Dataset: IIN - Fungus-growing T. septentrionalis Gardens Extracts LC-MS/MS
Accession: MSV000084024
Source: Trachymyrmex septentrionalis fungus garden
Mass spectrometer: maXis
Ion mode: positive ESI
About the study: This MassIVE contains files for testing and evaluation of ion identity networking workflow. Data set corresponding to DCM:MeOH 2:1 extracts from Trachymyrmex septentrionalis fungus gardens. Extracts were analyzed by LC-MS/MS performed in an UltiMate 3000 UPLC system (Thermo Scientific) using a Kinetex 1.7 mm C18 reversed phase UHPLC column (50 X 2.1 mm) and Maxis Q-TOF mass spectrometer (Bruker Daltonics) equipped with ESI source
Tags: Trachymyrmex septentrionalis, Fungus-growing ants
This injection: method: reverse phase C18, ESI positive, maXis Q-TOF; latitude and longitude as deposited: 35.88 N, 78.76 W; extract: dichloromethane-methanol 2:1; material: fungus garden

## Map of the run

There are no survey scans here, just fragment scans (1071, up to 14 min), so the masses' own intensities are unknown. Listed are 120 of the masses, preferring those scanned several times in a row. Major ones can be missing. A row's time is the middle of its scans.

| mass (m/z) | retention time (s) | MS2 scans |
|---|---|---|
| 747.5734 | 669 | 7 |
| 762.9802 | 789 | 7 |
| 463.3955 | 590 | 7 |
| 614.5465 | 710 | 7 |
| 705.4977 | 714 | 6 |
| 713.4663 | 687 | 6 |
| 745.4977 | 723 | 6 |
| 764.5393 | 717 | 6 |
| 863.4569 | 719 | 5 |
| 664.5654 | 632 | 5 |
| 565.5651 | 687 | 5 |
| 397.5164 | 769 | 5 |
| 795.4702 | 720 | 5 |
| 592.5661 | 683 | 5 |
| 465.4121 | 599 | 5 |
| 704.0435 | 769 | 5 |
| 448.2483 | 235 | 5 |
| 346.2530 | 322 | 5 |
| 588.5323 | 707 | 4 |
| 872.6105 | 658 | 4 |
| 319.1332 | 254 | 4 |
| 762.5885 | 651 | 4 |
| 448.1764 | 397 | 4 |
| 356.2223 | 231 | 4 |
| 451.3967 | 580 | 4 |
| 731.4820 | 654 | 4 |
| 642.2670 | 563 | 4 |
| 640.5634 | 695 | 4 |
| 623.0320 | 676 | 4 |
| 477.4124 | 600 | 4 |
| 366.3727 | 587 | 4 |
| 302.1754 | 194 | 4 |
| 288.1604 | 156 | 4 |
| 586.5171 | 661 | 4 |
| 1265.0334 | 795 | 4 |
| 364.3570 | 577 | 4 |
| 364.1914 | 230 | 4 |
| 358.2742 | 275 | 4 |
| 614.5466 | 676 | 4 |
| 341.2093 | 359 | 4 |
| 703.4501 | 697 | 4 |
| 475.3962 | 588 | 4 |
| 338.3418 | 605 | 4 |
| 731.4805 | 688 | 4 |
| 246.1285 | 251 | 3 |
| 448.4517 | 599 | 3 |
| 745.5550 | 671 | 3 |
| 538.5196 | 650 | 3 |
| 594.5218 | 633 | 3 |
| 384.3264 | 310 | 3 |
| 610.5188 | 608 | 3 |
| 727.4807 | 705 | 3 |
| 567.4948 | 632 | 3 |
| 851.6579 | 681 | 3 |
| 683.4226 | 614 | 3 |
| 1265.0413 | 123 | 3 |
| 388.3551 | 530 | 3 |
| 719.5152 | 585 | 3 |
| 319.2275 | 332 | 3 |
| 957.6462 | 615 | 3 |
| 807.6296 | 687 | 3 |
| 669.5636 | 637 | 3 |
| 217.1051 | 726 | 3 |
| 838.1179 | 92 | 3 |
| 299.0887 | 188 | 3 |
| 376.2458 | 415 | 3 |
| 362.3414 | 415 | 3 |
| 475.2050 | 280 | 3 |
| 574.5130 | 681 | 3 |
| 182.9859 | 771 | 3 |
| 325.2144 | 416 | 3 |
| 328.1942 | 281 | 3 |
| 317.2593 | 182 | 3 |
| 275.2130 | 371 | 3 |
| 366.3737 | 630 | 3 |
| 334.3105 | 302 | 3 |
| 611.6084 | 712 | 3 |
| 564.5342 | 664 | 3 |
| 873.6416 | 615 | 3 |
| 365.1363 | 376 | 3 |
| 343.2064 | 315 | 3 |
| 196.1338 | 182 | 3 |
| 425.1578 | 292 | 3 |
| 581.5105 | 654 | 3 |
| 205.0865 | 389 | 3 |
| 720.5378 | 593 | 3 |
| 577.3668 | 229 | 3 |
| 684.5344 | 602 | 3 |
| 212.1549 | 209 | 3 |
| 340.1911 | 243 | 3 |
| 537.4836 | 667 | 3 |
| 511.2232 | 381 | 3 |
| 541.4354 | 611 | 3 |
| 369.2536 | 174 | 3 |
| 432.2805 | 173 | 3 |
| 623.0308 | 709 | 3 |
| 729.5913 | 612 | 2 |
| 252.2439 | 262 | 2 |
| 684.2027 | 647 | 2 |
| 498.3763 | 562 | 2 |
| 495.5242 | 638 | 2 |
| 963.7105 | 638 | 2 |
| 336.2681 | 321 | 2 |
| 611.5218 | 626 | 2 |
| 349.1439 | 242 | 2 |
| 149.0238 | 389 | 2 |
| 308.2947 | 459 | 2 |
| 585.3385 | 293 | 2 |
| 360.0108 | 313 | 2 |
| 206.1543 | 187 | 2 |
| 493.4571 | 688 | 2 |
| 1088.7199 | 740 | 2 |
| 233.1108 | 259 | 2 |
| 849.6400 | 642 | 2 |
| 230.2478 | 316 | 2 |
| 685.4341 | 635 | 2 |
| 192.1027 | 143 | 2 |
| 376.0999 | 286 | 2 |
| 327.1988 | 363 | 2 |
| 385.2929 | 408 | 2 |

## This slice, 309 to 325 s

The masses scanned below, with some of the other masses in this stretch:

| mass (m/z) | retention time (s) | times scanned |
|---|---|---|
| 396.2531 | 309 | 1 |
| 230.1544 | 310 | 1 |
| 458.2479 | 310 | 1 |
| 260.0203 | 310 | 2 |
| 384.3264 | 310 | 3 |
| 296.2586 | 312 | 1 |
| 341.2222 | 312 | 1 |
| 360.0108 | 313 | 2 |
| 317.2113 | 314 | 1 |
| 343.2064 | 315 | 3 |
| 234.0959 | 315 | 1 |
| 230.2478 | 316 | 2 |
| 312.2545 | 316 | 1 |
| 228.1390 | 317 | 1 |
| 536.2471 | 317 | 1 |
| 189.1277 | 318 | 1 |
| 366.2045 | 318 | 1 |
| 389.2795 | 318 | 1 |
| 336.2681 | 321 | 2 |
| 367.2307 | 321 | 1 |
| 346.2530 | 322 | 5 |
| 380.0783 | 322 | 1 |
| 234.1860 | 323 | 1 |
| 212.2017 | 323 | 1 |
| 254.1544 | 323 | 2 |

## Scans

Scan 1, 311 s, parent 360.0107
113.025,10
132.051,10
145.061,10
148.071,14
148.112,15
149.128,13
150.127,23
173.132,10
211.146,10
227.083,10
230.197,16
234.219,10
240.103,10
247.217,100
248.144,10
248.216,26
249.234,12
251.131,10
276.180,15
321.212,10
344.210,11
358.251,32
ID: Low-mass fragments fit 149.128 C6H17N2O2+, 148.112 C10H14N+.

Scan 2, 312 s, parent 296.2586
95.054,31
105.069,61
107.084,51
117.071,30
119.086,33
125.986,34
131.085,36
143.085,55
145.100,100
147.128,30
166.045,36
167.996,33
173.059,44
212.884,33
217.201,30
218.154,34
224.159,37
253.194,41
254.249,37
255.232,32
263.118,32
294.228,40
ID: Best ion formula, uncertain: C18H34NO2+. Some main peaks are unassigned, so the spectrum may be mixed.

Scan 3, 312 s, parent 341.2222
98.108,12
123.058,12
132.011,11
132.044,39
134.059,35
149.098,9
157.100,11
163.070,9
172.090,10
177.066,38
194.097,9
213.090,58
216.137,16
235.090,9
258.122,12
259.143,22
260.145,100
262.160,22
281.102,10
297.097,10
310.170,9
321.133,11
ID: Best ion formula, uncertain: C21H29N2O2+. Estimated probability 0.69.
Annotated peaks: 132.044 C8H6NO+; 134.059 C8H8NO+; 157.100 C12H13+ (loss of C9H16N2O2); 177.066 C9H9N2O2+ (loss of C12H20); 194.097 C14H12N+ (loss of C7H17NO2); 213.090 C14H13O2+ (loss of C7H16N2); 216.137 C14H18NO+ (loss of C7H11NO); 259.143 C15H19N2O2+ (loss of C6H10); 260.145 C19H18N+; 262.160 C19H20N+

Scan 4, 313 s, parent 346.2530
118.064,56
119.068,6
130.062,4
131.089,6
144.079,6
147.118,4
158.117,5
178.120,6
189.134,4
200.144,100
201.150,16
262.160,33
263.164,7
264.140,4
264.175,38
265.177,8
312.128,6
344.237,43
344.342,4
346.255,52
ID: Tentative formulas, best first: C25H32N+, score 0.87. Assuming C25H32N+: assigned product ions: 264.175 C19H22N+, 262.160 C19H20N+, 200.144 C14H18N+, 147.118 C11H15+, 118.064 C8H8N+.

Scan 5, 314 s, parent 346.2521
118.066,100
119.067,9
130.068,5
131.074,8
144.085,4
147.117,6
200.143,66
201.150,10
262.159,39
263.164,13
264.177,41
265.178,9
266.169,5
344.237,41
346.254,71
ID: Tentative formulas, best first: C25H32N+, score 0.87. Assuming C25H32N+: fragment formulas: 264.177 C19H22N+, 262.159 C19H20N+, 200.143 C14H18N+, 147.117 C11H15+, 118.066 C8H8N+.

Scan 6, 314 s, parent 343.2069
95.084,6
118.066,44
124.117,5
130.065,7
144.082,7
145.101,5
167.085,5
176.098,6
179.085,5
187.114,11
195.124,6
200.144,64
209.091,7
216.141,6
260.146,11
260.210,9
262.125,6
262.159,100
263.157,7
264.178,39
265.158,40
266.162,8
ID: Low-mass fragments fit 145.101 C11H13+, 130.065 C9H8N+, 118.066 C8H8N+.

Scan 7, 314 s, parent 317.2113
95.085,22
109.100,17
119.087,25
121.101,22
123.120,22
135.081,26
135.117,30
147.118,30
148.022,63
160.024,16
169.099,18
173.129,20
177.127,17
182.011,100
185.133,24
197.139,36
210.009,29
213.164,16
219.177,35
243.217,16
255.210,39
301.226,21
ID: Likely formula C20H28O3 ([M+H]+, ion C20H29O3+). Some main peaks are unassigned, so the spectrum may be mixed.

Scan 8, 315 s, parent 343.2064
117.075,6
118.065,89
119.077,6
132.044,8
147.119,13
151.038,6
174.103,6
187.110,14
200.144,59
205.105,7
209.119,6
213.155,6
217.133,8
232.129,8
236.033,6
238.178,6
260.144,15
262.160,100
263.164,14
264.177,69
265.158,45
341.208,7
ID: Mass differences fit C6H6 to 265.158. Low-mass fragments fit 118.065 C8H8N+.

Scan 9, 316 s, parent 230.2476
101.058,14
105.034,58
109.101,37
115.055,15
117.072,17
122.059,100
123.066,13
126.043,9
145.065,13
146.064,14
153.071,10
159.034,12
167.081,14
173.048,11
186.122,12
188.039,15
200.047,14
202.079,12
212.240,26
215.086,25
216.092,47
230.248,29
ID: Best ion formula, uncertain: C14H32NO+.

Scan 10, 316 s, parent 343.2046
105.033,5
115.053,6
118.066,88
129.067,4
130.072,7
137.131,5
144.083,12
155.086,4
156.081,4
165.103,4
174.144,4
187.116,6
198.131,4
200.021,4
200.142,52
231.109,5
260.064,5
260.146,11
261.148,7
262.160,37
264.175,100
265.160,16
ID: Mass differences fit C6H6 to 265.160. Low-mass fragments fit 118.066 C8H8N+. Tentative formulas, best first: C17H31N2O3S+, score 0.23.

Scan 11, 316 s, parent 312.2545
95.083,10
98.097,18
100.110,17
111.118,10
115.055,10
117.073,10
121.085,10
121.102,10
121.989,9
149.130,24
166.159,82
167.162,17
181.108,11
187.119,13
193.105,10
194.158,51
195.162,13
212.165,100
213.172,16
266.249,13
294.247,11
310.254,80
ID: Best ion formula, uncertain: C18H34NO3+.

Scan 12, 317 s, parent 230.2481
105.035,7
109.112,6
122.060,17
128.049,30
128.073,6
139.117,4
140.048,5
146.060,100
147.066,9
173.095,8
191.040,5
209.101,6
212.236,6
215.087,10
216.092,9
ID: Best ion formula, uncertain: C14H32NO+. Some main peaks are unassigned, so the spectrum may be mixed.

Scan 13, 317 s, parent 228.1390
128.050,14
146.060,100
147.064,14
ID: Likely formula C15H17NO ([M+H]+, ion C15H18NO+). Estimated probability 0.78.
Annotated peaks: 128.050 C9H6N+ (loss of C6H12O); 146.060 C9H8NO+ (loss of C6H10)

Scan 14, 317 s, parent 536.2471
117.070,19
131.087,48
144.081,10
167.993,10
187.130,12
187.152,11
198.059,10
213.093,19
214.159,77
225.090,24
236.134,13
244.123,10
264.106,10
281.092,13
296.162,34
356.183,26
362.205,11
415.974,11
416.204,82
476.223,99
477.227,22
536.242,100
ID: Mass differences fit C2H4O2 to 476.223, C6H12O6 to 356.183. Low-mass fragments fit 144.081 C10H10N+, 117.070 C9H9+.

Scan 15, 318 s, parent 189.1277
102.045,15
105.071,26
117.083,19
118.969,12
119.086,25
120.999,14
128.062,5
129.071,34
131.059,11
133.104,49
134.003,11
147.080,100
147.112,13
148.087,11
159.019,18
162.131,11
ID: Best ion formula, uncertain: C13H17O+. Estimated probability 0.88.
Chance of each structure for C13H16O [M+H]+: 2-Butyl-3-phenyl-2-propen-1-al, CCCCC(C=O)=Cc1ccccc1, p=0.11; other, p=0.89
Annotated peaks: 105.071 C8H9+ (loss of C5H8O); 119.086 C9H11+ (loss of C4H6O); 129.071 C10H9+ (loss of C3H8O); 147.080 C10H11O+ (loss of C3H6)

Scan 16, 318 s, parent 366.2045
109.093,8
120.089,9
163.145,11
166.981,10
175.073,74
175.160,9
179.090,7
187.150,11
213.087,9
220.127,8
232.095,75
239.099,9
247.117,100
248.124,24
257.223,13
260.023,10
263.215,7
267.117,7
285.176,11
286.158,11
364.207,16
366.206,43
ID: Likely formula C21H29NO3 ([M+Na]+, ion C21H29NNaO3+). Another ion of the same compound would help confirm this. Estimated probability 0.71.
Annotated peaks: 175.073 C9H12NaO2+ (loss of C12H17NO); 213.087 C12H14NaO2+ (loss of C9H15NO); 248.124 C12H19NNaO3+ (loss of C9H10); 366.206 precursor

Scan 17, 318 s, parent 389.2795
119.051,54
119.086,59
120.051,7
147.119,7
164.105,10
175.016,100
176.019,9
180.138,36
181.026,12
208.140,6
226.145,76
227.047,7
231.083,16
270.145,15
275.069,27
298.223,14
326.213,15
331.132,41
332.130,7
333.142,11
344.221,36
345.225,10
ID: Mass differences fit C2H7N to 344.221. Low-mass fragments fit 119.086 C9H11+.

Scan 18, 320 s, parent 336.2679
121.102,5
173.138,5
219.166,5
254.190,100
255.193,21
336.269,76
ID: Likely formula C24H33N ([M+H]+, ion C24H34N+). Estimated probability 0.80.
Annotated peaks: 121.102 C9H13+; 254.190 C18H24N+ (loss of C6H10); 336.269 precursor

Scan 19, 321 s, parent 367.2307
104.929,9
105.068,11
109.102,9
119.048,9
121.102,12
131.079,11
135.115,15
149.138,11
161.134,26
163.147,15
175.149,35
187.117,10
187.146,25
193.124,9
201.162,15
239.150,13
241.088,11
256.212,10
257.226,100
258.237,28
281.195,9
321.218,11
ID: Low-mass fragments fit 161.134 C12H17+, 121.102 C9H13+, 109.102 C8H13+.

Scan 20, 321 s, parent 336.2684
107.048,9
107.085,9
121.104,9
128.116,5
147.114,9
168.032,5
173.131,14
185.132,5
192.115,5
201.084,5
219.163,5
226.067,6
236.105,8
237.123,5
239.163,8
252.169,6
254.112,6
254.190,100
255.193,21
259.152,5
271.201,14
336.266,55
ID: Likely formula C24H33N ([M+H]+, ion C24H34N+). Estimated probability 0.78.
Annotated peaks: 107.085 C8H11+; 173.131 C13H17+ (loss of C11H17N); 185.132 C14H17+ (loss of C10H17N); 254.190 C18H24N+ (loss of C6H10); 336.266 precursor

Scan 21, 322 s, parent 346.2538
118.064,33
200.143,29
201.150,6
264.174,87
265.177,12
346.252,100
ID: Tentative formulas, best first: C25H32N+, score 0.84. Assuming C25H32N+: assigned ions: 264.174 C19H22N+, 200.143 C14H18N+, 118.064 C8H8N+.

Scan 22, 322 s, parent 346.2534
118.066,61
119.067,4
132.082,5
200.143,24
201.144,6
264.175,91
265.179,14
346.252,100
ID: Tentative formulas, best first: C25H32N+, score 0.77. Assuming C25H32N+: peaks explained: 264.175 C19H22N+, 200.143 C14H18N+, 132.082 C9H10N+, 118.066 C8H8N+.

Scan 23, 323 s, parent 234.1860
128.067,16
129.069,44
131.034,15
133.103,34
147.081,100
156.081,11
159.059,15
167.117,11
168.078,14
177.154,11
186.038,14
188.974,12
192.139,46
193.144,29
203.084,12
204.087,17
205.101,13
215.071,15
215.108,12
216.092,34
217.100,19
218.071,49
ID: Likely formula C15H23NO ([M+H]+, ion C15H24NO+). Some main peaks are unassigned, so the spectrum may be mixed.

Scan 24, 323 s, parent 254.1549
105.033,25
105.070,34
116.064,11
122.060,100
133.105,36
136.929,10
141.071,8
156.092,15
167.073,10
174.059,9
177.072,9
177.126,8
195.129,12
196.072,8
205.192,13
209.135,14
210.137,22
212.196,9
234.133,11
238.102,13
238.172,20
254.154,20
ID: Likely formula C17H19NO ([M+H]+, ion C17H20NO+). Estimated probability 0.79.
Annotated peaks: 105.033 C7H5O+ (loss of C10H15N); 105.070 C8H9+ (loss of C9H11NO); 122.060 C7H8NO+ (loss of C10H12); 177.126 C12H17O+ (loss of C5H3N); 254.154 precursor

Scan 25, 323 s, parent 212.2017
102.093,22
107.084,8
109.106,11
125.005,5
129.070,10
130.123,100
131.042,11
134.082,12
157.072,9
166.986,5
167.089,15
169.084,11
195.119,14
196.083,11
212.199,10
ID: Tentative formulas, best first: C13H26NO+, score 0.08.

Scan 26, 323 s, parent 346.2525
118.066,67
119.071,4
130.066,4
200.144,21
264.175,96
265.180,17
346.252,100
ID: Tentative formulas, best first: C25H32N+, score 0.90. Assuming C25H32N+: fragments: 264.175 C19H22N+, 200.144 C14H18N+, 130.066 C9H8N+, 118.066 C8H8N+.

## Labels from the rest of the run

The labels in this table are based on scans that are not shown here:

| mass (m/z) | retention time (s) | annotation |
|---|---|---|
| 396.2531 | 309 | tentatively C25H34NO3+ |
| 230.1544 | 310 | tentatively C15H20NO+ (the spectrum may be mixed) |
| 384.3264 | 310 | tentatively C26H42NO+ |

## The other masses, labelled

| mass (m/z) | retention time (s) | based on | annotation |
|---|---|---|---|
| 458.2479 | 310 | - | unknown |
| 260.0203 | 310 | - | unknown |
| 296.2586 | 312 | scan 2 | tentatively C18H34NO2+ (the spectrum may be mixed) |
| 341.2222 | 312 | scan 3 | tentatively C21H29N2O2+ |
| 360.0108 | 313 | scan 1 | unknown |
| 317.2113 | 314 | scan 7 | probably C20H28O3 [M+H]+ (the spectrum may be mixed) |
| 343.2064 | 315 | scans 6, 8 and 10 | unknown |
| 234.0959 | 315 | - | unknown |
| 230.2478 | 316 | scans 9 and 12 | tentatively C14H32NO+ |
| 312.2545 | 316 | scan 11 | tentatively C18H34NO3+ |
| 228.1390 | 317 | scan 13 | probably C15H17NO [M+H]+ |
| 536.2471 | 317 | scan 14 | unknown |
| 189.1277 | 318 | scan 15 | tentatively C13H17O+ |
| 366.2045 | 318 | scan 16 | probably C21H29NO3 [M+Na]+ |
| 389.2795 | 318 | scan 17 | unknown |
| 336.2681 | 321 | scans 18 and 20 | probably C24H33N [M+H]+ |
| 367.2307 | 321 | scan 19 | unknown |
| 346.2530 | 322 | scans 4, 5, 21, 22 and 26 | unknown |
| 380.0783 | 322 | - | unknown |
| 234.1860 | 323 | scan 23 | probably C15H23NO [M+H]+ (the spectrum may be mixed) |
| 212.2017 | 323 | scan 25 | unknown |
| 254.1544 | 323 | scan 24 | probably C17H19NO [M+H]+ |